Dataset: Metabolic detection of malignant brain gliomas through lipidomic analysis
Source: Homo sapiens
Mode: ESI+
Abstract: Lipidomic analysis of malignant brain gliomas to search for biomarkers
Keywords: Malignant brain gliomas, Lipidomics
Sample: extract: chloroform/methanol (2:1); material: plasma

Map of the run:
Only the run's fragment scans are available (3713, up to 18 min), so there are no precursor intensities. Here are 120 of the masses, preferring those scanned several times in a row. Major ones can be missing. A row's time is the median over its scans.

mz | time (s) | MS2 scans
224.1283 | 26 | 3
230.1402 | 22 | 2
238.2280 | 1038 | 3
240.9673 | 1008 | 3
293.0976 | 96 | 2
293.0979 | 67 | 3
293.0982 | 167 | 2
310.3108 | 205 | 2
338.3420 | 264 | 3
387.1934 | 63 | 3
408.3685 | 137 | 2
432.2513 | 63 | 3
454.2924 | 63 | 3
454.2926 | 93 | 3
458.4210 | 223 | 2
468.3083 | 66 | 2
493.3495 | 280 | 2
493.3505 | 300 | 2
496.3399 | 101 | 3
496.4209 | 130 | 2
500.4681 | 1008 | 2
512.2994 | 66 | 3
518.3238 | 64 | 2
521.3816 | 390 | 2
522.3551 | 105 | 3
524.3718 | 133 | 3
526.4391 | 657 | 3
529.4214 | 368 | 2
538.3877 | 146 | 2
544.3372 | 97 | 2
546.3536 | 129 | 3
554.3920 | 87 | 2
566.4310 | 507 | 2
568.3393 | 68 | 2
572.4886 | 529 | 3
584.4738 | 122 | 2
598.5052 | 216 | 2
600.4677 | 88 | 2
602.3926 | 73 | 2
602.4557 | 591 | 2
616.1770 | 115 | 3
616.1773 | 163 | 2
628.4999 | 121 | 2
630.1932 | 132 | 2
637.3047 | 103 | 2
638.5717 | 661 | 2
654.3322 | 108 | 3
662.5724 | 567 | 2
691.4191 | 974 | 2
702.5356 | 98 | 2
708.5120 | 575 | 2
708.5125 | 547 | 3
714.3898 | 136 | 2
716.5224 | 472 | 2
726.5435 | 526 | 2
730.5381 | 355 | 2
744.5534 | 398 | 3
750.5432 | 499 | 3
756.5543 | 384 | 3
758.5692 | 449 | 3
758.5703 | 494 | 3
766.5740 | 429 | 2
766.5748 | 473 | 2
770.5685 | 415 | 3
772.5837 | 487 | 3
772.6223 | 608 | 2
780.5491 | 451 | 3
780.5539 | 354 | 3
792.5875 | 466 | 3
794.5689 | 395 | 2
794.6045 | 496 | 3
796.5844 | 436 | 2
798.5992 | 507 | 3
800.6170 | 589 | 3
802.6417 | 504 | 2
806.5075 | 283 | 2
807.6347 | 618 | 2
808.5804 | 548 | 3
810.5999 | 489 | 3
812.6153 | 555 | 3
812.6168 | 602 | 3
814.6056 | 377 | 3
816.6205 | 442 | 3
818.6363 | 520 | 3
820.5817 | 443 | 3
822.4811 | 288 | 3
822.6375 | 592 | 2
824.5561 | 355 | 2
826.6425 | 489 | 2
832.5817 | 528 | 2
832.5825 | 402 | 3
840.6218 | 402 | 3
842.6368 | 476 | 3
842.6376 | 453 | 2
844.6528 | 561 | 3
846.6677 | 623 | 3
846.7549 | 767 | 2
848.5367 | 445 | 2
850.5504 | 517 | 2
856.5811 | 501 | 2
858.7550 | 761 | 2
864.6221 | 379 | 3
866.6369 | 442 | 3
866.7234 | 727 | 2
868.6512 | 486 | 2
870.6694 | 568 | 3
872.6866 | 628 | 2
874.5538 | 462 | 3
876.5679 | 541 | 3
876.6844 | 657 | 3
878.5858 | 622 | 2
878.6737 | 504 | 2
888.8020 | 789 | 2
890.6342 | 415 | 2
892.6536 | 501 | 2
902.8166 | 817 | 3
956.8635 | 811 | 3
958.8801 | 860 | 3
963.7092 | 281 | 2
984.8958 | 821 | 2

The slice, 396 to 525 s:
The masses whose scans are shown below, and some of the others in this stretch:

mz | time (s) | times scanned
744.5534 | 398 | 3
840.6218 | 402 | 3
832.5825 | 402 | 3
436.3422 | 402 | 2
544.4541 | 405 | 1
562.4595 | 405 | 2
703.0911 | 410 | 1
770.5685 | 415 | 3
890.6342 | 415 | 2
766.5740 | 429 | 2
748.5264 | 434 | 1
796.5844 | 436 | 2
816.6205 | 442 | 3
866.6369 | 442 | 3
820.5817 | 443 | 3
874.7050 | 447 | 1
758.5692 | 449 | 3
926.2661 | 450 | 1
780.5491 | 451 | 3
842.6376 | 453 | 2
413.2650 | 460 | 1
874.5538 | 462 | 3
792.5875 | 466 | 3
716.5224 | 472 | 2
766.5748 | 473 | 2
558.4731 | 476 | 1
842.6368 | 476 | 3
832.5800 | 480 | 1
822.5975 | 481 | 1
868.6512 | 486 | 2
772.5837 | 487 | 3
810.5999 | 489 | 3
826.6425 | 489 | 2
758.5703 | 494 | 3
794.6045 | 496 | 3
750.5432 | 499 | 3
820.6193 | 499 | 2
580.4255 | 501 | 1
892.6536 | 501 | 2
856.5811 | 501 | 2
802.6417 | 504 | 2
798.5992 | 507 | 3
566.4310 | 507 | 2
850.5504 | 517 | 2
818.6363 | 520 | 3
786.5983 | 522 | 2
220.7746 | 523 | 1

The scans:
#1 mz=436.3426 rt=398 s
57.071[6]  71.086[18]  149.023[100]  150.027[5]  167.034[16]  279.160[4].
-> Ion C26H46NO4+, likely [M+NH4]+ of C26H42O4; structure open. Estimated probability 0.93. Likely class: Benzene and substituted derivatives.
Chance of each structure for C26H42O4 [M+NH4]+:
- Dinonyl phthalate, CCCCCCCCCOC(=O)c1ccccc1C(=O)OCCCCCCCCC (11%)
- Octyl decyl phthalate, CCCCCCCCCCOC(=O)c1ccccc1C(=O)OCCCCCCCC (5%)
- 1-O-heptyl 2-O-undecyl benzene-1,2-dicarboxylate, CCCCCCCCCCCOC(=O)c1ccccc1C(=O)OCCCCCCC (4%)
- bis(2-ethylheptyl) benzene-1,2-dicarboxylate, CCCCCC(CC)COC(=O)c1ccccc1C(=O)OCC(CC)CCCCC (3%)
- not listed (77%)
Peaks:
- m/z 57.071 C4H9+
- m/z 71.086 C5H11+
- m/z 149.023 C8H5O3+
- m/z 167.034 C8H7O4+

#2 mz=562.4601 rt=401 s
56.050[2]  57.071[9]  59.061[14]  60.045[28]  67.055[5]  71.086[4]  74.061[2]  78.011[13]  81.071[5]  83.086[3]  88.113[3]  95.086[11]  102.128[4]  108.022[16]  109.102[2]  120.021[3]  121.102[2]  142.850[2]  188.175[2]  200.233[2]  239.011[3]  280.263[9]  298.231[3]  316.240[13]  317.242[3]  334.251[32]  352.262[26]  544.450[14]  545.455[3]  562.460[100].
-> Precursor loses H2O to 544.450. Ranked ion formulas (unconfirmed): C31H65NO5P+, score 0.53. Top candidate: [M+H]+ of C31H64NO5P. If C31H65NO5P+: peaks explained: 544.450 C31H63NO4P+, 352.262 C17H39NO4P+, 334.251 C17H37NO3P+, 280.263 C18H34NO+, 121.102 C9H13+, 109.102 C8H13+, 102.128 C6H16N+, 95.086 C7H11+, 88.113 C5H14N+, 83.086 C6H11+, 81.071 C6H9+, 74.061 C3H8NO+, 71.086 C5H11+, 67.055 C5H7+, 60.045 C2H6NO+, 57.071 C4H9+, 56.050 C3H6N+. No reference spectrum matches.

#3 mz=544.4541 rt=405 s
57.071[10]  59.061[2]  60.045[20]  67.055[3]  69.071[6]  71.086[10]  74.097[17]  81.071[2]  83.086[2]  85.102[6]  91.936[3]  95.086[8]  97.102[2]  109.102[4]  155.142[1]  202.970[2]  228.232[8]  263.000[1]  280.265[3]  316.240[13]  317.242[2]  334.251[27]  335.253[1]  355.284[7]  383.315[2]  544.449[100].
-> Low-mass fragments fit 109.102 C8H13+, 97.102 C7H13+, 95.086 C7H11+, 85.102 C6H13+, 83.086 C6H11+, 81.071 C6H9+, 74.097 C4H12N+, 71.086 C5H11+, 69.071 C5H9+, 67.055 C5H7+, 60.045 C2H6NO+, 59.061 C2H7N2+, 57.071 C4H9+. Formula: undetermined. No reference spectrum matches.

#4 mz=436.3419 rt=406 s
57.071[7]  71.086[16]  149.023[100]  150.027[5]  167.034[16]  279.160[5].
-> Ion C26H46NO4+, likely [M+NH4]+ of C26H42O4; structure open. Estimated probability 0.93.
Chance of each structure for C26H42O4 [M+NH4]+:
- Dinonyl phthalate, CCCCCCCCCOC(=O)c1ccccc1C(=O)OCCCCCCCCC (11%)
- Octyl decyl phthalate, CCCCCCCCCCOC(=O)c1ccccc1C(=O)OCCCCCCCC (5%)
- 1-O-heptyl 2-O-undecyl benzene-1,2-dicarboxylate, CCCCCCCCCCCOC(=O)c1ccccc1C(=O)OCCCCCCC (4%)
- bis(2-ethylheptyl) benzene-1,2-dicarboxylate, CCCCCC(CC)COC(=O)c1ccccc1C(=O)OCC(CC)CCCCC (3%)
- not listed (77%)
Peaks:
- m/z 57.071 C4H9+
- m/z 71.086 C5H11+
- m/z 149.023 C8H5O3+
- m/z 167.034 C8H7O4+
- m/z 279.160 C16H23O4+

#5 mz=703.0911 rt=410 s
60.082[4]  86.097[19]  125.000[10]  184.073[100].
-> Low-mass fragments fit 86.097 C5H12N+. Ranked ion formulas (unconfirmed): C21H29N4O19P2+, score 0.30. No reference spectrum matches.

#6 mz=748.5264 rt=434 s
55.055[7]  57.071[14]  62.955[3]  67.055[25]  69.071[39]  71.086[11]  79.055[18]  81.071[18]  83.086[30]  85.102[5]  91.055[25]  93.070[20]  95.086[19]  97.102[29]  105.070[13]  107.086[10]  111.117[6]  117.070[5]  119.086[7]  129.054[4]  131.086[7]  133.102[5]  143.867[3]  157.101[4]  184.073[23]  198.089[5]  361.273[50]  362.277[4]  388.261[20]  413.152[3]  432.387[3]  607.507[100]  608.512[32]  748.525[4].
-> The ion is C43H75NO7P+. Estimated probability 0.94. Likely class: Glycerophospholipids. This scan alone may not settle the call.
Peaks:
- m/z 55.055 C4H7+
- m/z 57.071 C4H9+
- m/z 67.055 C5H7+
- m/z 69.071 C5H9+
- m/z 71.086 C5H11+
- m/z 79.055 C6H7+
- m/z 81.071 C6H9+
- m/z 83.086 C6H11+
- m/z 85.102 C6H13+
- m/z 91.055 C7H7+
- m/z 93.070 C7H9+
- m/z 95.086 C7H11+
- m/z 97.102 C7H13+
- m/z 105.070 C8H9+
- m/z 107.086 C8H11+
- m/z 111.117 C8H15+
- m/z 117.070 C9H9+
- m/z 119.086 C9H11+
- m/z 129.054 C6H9O3+
- m/z 131.086 C10H11+
- m/z 133.102 C10H13+
- m/z 184.073 C5H15NO4P+
- m/z 388.261 C20H39NO4P+
- m/z 748.525 precursor

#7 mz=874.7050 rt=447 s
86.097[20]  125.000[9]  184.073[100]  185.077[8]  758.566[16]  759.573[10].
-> Ion formula probably C49H98N2O8P+.

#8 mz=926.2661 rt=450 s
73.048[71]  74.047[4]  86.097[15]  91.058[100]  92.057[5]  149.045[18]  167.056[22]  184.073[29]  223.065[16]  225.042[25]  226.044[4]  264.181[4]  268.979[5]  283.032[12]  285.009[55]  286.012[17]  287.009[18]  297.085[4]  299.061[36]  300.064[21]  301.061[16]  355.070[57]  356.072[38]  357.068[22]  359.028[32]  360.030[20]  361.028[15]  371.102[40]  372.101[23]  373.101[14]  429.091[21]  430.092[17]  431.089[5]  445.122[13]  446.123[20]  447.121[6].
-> Reads as siloxane background ion. Estimated probability 0.95.

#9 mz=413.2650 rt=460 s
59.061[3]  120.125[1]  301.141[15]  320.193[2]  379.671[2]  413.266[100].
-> The ion is C24H38NaO4+. This scan alone may not settle the call.

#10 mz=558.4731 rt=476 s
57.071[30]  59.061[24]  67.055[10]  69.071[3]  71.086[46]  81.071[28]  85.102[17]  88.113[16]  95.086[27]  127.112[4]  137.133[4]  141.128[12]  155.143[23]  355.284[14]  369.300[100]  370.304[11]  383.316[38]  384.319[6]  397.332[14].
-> Ion C32H64NO6+, likely [M+NH4]+ of C32H60O6; structure open. Estimated probability 0.99.
Peaks:
- m/z 57.071 C4H9+
- m/z 67.055 C5H7+
- m/z 71.086 C5H11+
- m/z 81.071 C6H9+
- m/z 85.102 C6H13+
- m/z 95.086 C7H11+
- m/z 127.112 C8H15O+
- m/z 141.128 C9H17O+
- m/z 155.143 C10H19O+
- m/z 355.284 C21H39O4+
- m/z 369.300 C22H41O4+
- m/z 383.316 C23H43O4+
- m/z 397.332 C24H45O4+

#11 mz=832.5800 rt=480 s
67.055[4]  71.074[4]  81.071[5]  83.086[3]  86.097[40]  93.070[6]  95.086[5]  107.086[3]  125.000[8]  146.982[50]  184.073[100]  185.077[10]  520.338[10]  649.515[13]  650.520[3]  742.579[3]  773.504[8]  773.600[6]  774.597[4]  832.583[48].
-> The ion is C46H84NNaO8P+. Estimated probability 0.92. Likely class: Glycerophospholipids. Another ion of the same compound would help confirm this.
Peaks:
- m/z 81.071 C6H9+
- m/z 86.097 C5H12N+
- m/z 93.070 C7H9+
- m/z 95.086 C7H11+
- m/z 146.982 C2H5NaO4P+
- m/z 520.338 C24H52NNaO7P+
- m/z 832.583 precursor

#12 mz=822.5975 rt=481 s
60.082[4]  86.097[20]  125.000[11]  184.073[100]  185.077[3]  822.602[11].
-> The ion is C45H86NNaO8P+. Another ion of the same compound would help confirm this. Estimated probability 0.96.
Peaks:
- m/z 86.097 C5H12N+
- m/z 822.602 precursor

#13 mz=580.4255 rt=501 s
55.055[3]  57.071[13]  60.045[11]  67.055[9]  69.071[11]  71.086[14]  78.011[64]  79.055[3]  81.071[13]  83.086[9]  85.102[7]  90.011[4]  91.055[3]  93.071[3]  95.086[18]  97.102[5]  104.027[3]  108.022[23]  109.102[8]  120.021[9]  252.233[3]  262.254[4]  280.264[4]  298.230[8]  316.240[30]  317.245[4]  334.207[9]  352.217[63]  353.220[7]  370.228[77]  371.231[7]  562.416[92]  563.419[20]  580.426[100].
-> C30H64NO5P2+ fits the precursor's mass; [M+H]+ of C30H63NO5P2. Structure not assigned.
Peaks:
- m/z 57.071 C4H9+
- m/z 60.045 C2H6NO+
- m/z 67.055 C5H7+
- m/z 69.071 C5H9+
- m/z 71.086 C5H11+
- m/z 81.071 C6H9+
- m/z 83.086 C6H11+
- m/z 85.102 C6H13+
- m/z 95.086 C7H11+
- m/z 97.102 C7H13+
- m/z 109.102 C8H13+
- m/z 262.254 C18H32N+
- m/z 280.264 C18H34NO+
- m/z 352.217 C16H36NO3P2+
- m/z 370.228 C16H38NO4P2+
- m/z 562.416 C30H62NO4P2+
- m/z 580.426 precursor

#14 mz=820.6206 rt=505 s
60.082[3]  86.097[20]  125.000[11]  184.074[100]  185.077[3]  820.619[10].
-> Probably PC O-40:6, C48H86NO7P, as [M+H]+. Estimated probability 0.74.
Peaks:
- m/z 86.097 C5H12N+
- m/z 125.000 C2H6O4P+
- m/z 184.074 C5H15NO4P+
- m/z 820.619 precursor

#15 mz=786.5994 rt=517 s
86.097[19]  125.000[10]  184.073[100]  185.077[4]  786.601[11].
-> The ion is C44H85NO8P+. Estimated probability 1.00.
Peaks:
- m/z 86.097 C5H12N+
- m/z 125.000 C2H6O4P+
- m/z 184.073 C5H15NO4P+
- m/z 786.601 precursor

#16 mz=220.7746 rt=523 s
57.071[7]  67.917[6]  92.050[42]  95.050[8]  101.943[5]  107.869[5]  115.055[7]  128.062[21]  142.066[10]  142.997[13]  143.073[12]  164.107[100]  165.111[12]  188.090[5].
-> Formula: undetermined. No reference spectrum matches.

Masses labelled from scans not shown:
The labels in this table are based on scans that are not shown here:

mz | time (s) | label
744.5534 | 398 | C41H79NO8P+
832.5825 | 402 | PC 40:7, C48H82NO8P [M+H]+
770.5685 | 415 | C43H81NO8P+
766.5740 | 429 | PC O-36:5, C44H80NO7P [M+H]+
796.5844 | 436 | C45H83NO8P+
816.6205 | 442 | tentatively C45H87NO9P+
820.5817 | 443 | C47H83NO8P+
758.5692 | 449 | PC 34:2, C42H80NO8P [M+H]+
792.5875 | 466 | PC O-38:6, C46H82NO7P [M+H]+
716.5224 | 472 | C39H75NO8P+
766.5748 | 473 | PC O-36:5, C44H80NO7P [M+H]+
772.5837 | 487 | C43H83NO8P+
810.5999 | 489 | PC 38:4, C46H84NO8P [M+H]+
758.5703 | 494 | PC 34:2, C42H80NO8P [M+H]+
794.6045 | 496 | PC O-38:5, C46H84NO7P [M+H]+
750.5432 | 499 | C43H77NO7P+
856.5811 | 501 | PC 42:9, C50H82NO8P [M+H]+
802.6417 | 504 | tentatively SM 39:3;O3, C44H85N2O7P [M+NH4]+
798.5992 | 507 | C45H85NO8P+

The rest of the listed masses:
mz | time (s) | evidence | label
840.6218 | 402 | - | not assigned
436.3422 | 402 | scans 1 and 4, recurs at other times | probably C26H42O4 [M+NH4]+ (perhaps background, or a peak's tail)
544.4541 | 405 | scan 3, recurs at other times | not assigned (perhaps background, or a peak's tail)
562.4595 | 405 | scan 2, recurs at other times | not assigned (perhaps background, or a peak's tail)
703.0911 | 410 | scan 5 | not assigned
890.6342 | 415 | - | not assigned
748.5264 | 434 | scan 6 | probably C43H75NO7P+
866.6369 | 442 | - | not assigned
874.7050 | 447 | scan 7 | perhaps an isotope peak of C49H98N2O8P+
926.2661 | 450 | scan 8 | probably a siloxane background ion
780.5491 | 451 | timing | probably [M+Na]+ of the molecule that gives 758.5692 (PC 34:2)
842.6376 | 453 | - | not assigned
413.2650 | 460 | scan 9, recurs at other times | probably C24H38NaO4+ (perhaps background, or a peak's tail)
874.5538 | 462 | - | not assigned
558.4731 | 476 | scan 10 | probably C32H60O6 [M+NH4]+
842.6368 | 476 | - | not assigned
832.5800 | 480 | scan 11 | probably C46H84NNaO8P+
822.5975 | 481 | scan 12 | probably C45H86NNaO8P+
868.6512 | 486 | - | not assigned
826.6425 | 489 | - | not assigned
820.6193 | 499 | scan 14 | likely PC O-40:6, C48H86NO7P [M+H]+
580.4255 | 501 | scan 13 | probably C30H63NO5P2 [M+H]+
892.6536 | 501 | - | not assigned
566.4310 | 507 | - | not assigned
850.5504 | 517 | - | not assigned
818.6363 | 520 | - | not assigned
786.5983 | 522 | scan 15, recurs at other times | C44H85NO8P+ (perhaps background, or a peak's tail)
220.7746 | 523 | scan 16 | not assigned

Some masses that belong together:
- At 449 s, 2 masses probably come from one molecule, PC 34:2 (C42H80NO8P): 758.5692 [M+H]+ and 780.5491 [M+Na]+.